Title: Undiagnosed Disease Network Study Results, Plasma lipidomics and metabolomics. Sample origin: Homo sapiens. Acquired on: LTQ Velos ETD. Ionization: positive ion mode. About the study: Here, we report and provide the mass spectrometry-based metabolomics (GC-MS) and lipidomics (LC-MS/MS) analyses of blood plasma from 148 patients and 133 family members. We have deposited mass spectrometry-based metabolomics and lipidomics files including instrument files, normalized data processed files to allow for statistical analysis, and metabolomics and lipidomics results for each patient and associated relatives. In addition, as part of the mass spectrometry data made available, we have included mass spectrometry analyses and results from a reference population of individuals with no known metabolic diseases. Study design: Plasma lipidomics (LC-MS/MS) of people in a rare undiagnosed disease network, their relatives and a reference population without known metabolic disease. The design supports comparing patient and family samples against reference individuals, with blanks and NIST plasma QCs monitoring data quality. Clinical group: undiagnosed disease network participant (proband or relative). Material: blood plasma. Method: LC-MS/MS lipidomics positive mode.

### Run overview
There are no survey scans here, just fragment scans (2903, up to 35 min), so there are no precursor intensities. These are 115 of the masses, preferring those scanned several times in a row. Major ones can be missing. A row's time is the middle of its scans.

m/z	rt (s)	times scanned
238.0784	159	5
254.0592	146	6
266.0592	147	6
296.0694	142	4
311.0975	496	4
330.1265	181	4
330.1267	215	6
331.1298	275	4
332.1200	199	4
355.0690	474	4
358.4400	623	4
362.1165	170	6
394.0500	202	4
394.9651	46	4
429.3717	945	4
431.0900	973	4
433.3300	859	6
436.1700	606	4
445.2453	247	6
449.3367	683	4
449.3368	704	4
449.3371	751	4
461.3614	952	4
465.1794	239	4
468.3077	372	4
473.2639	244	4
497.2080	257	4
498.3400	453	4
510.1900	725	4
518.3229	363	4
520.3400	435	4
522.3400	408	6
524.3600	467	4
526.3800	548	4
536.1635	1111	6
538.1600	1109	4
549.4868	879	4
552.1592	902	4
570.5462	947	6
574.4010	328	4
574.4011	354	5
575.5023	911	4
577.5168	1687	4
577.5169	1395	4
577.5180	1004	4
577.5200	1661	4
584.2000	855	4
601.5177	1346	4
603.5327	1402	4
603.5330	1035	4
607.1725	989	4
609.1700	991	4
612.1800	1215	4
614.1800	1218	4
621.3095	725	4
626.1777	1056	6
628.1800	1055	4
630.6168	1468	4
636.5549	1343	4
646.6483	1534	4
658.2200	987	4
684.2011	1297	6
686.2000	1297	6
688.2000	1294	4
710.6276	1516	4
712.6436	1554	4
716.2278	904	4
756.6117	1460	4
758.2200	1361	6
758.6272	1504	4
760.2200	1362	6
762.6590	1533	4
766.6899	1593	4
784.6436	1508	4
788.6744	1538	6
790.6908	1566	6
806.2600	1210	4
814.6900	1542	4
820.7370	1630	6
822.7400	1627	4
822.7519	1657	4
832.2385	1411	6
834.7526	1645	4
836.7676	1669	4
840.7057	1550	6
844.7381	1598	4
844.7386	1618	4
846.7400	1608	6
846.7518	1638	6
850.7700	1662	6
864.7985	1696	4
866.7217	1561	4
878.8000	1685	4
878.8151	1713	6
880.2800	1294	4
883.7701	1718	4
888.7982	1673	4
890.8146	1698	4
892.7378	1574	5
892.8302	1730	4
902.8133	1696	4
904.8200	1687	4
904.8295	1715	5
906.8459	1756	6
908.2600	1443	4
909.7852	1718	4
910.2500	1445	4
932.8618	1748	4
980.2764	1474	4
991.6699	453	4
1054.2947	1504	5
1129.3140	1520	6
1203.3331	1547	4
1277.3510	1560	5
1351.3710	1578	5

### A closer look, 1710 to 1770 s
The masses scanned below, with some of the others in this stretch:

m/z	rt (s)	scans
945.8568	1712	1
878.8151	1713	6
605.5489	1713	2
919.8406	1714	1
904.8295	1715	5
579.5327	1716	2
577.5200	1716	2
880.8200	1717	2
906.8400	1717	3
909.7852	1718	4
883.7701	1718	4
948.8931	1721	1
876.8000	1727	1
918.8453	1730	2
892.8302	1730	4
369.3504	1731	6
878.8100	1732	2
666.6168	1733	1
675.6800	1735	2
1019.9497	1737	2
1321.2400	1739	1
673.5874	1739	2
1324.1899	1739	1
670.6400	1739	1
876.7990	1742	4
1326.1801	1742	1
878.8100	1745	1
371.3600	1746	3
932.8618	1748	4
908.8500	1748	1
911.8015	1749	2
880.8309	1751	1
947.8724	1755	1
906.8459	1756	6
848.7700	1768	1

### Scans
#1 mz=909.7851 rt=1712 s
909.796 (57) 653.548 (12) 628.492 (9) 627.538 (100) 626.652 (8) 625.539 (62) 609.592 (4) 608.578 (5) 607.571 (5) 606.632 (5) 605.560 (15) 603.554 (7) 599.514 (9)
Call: The ion is C57H106NaO6+. This scan alone may not settle the call.

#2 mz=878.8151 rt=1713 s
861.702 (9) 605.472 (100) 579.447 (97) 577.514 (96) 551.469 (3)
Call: The ion is C55H108NO6+. Some main peaks are unassigned, so the spectrum may be mixed.

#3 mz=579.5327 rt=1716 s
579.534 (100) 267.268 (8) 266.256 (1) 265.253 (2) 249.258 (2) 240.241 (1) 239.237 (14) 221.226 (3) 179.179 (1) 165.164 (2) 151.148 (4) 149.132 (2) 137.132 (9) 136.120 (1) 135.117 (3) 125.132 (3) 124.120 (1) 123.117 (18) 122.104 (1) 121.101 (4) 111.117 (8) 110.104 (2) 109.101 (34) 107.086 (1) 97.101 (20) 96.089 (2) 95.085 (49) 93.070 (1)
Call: Ion formula probably C37H71O4+.
Peaks: 579.534 = C37H71O4+ precursor; 267.268 = C18H35O+; 265.253 = C18H33O+; 249.258 = C18H33+; 239.237 = C16H31O+; 221.226 = C16H29+; 165.164 = C12H21+; 151.148 = C11H19+; 137.132 = C10H17+; 135.117 = C10H15+; 125.132 = C9H17+; 123.117 = C9H15+; 121.101 = C9H13+; 111.117 = C8H15+; 109.101 = C8H13+; 97.101 = C7H13+; 95.085 = C7H11+

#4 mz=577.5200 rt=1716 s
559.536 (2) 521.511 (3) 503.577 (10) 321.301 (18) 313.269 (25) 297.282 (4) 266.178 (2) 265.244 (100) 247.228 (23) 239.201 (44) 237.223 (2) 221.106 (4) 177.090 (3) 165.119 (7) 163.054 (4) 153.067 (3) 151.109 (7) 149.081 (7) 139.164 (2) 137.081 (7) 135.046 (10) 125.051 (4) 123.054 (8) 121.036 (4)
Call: The ion is C37H69O4+. This scan alone may not settle the call. Some main peaks are unassigned, so the spectrum may be mixed.

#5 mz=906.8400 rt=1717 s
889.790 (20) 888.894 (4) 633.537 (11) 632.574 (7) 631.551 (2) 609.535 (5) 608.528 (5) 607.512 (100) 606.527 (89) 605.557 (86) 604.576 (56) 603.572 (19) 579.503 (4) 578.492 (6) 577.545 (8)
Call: Ion formula probably C57H110NO6+. The selected precursor is its M+2 isotope peak.

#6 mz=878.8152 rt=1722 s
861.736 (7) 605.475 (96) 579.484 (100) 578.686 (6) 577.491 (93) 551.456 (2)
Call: Ion formula probably C55H108NO6+. Some main peaks are unassigned, so the spectrum may be mixed.

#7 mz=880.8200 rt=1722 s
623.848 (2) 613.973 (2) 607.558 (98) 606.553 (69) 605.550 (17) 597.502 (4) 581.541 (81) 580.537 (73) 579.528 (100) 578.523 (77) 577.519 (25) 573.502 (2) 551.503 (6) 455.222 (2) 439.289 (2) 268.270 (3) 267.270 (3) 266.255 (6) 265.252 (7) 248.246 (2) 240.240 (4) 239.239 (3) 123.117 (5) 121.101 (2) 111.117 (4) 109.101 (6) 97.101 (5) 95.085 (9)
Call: The ion is C55H108NO6+. The selected precursor is its M+2 isotope peak.

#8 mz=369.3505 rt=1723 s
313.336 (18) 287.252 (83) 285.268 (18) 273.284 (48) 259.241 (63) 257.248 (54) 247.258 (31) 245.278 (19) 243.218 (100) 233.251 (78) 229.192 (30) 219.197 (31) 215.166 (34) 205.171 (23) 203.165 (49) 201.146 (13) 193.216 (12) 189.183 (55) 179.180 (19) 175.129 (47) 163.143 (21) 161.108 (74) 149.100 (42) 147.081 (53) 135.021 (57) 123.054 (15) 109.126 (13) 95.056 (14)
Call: Ion formula probably C27H45+. This scan alone may not settle the call. Some main peaks are unassigned, so the spectrum may be mixed.

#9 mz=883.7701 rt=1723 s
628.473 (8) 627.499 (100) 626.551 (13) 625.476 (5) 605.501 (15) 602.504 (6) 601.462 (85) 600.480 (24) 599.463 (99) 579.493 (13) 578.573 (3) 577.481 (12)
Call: The ion is C55H104NaO6+. This scan alone may not settle the call.

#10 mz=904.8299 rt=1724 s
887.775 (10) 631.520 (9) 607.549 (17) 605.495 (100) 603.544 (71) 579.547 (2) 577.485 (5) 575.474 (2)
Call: Ion formula probably C57H110NO6+.

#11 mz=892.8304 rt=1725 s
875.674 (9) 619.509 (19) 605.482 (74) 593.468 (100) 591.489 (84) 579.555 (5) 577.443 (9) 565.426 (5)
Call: Ion formula probably C56H110NO6+. Some main peaks are unassigned, so the spectrum may be mixed.

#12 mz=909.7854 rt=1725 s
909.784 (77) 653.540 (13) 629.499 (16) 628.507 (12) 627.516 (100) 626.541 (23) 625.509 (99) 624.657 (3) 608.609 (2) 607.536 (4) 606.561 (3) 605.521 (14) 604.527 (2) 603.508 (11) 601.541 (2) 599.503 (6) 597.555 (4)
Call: The ion is C57H106NaO6+. This scan alone may not settle the call. Some main peaks are unassigned, so the spectrum may be mixed.

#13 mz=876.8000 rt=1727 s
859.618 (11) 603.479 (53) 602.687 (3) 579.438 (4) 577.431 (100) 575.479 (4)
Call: The ion is C55H106NO6+. This scan alone may not settle the call. Some main peaks are unassigned, so the spectrum may be mixed.

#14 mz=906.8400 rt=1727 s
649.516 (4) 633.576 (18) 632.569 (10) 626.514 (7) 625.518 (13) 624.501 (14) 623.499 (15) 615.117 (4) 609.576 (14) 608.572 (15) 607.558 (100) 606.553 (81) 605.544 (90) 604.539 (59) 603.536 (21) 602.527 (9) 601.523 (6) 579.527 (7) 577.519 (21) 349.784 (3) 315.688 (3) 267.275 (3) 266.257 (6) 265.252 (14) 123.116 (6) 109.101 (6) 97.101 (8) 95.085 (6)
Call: Ion formula probably C57H110NO6+. The selected precursor is its M+2 isotope peak.

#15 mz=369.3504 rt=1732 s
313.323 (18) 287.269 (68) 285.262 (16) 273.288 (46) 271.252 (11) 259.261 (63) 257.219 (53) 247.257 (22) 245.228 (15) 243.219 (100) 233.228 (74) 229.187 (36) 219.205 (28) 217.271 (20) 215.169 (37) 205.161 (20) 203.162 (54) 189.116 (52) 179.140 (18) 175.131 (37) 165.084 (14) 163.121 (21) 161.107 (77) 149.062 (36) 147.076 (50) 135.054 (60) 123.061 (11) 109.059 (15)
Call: The ion is C27H45+. This scan alone may not settle the call. Some main peaks are unassigned, so the spectrum may be mixed.

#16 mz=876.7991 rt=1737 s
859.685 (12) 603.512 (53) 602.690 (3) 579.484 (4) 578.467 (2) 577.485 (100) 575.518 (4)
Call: The ion is C55H106NO6+. This scan alone may not settle the call.

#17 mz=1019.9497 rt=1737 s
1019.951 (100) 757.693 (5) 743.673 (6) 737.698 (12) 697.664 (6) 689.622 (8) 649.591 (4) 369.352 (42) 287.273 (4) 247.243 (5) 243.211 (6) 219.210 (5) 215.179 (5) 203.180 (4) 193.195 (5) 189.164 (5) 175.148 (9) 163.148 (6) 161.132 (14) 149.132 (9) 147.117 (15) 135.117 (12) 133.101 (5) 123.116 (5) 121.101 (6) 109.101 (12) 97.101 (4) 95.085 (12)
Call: Ion C72H123O2+, likely [M+H]+ of C72H122O2; structure open. This scan alone may not settle the call. (p = 0.71).
Possible structures for C72H122O2 [M+H]+ (probability): CC(C)CCCC(C)C1CCC2C3CC=C4CC(CCCCCCCCC=CCCCCCCCC(=O)OC5CCC6(C)C(=CCC7C6CCC6(C)C(C(C)CCCC(C)C)CCC76)C5)CCC4(C)C3CCC12C: 0.25; other: 0.75
Peaks: 1019.951 = C72H123O2+ precursor; 737.698 = C54H89+; 697.664 = C51H85+; 689.622 = C48H81O2+; 649.591 = C45H77O2+; 369.352 = C27H45+; 287.273 = C21H35+; 247.243 = C18H31+; 243.211 = C18H27+; 219.210 = C16H27+; 215.179 = C16H23+; 203.180 = C15H23+; 193.195 = C14H25+; 189.164 = C14H21+; 175.148 = C13H19+; 163.148 = C12H19+; 161.132 = C12H17+; 149.132 = C11H17+; 147.117 = C11H15+; 135.117 = C10H15+; 133.101 = C10H13+; 123.116 = C9H15+; 121.101 = C9H13+; 109.101 = C8H13+; 97.101 = C7H13+; 95.085 = C7H11+

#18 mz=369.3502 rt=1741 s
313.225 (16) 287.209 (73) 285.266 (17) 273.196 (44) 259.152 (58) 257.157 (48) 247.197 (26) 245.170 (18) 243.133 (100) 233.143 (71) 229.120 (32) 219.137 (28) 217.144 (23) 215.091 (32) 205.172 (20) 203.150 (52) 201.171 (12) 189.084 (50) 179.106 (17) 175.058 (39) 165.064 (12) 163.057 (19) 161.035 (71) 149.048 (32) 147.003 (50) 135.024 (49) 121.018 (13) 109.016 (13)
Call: The ion is C27H45+. This scan alone may not settle the call. Some main peaks are unassigned, so the spectrum may be mixed.

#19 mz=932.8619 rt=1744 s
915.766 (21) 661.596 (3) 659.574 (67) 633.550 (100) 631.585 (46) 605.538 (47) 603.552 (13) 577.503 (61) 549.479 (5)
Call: The ion is C59H114NO6+.

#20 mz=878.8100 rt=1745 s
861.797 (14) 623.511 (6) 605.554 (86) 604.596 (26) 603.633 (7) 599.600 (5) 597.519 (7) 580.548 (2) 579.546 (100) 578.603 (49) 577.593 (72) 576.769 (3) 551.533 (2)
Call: The ion is C55H108NO6+. This scan alone may not settle the call.

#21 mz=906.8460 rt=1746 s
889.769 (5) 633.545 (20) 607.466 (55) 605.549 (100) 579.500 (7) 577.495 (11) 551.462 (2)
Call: Ion formula probably C57H112NO6+. (p = 0.70).
Peaks: 605.549 = C39H73O4+

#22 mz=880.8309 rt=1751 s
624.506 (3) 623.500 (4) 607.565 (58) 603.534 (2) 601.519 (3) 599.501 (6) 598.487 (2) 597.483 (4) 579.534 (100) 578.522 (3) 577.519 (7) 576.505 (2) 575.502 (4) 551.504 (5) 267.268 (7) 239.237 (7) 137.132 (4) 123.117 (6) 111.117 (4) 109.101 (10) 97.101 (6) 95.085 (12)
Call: triacylglycerol; TG 52:0; C55H106O6; [M+NH4]+. Sum composition; the individual chains are not resolved.
Peaks: 607.565 = C39H75O4+; 579.534 = C37H71O4+; 551.504 = C35H67O4+; 267.268 = C18H35O+; 239.237 = C16H31O+; 123.117 = C9H15+; 109.101 = C8H13+; 97.101 = C7H13+; 95.085 = C7H11+

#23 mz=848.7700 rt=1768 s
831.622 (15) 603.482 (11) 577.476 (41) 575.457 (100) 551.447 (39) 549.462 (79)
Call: Ion formula probably C53H102NO6+. This scan alone may not settle the call. Some main peaks are unassigned, so the spectrum may be mixed.

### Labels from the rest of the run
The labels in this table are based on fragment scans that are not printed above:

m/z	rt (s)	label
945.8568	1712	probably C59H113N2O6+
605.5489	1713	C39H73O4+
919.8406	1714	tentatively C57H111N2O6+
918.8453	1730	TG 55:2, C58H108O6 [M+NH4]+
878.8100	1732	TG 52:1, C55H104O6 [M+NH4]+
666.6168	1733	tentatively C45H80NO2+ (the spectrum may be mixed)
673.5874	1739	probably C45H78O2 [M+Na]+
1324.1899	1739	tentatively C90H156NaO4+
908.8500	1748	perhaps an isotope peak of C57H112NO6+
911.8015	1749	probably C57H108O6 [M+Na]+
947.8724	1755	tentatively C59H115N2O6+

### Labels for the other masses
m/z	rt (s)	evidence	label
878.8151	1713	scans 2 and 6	probably C55H108NO6+ (the spectrum may be mixed)
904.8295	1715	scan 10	tentatively C57H110NO6+
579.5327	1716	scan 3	tentatively C37H71O4+
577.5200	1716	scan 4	probably C37H69O4+ (the spectrum may be mixed)
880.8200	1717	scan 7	perhaps an isotope peak of C55H108NO6+
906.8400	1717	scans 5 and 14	perhaps an isotope peak of C57H110NO6+
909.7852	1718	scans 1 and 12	probably C57H106NaO6+
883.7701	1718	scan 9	probably C55H104NaO6+
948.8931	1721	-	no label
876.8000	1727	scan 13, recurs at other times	probably C55H106NO6+ (the spectrum may be mixed) (perhaps background, or a peak's tail)
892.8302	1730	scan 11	tentatively C56H110NO6+ (the spectrum may be mixed)
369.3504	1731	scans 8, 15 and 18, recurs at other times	tentatively C27H45+ (the spectrum may be mixed) (perhaps background, or a peak's tail)
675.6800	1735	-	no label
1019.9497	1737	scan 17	probably C72H122O2 [M+H]+
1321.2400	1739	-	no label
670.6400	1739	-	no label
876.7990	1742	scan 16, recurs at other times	probably C55H106NO6+ (perhaps background, or a peak's tail)
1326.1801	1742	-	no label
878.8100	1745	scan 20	probably C55H108NO6+
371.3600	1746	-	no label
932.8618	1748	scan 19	probably C59H114NO6+
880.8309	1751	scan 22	TG 52:0, C55H106O6 [M+NH4]+
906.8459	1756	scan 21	tentatively C57H112NO6+
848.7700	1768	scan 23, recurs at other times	tentatively C53H102NO6+ (the spectrum may be mixed) (perhaps background, or a peak's tail)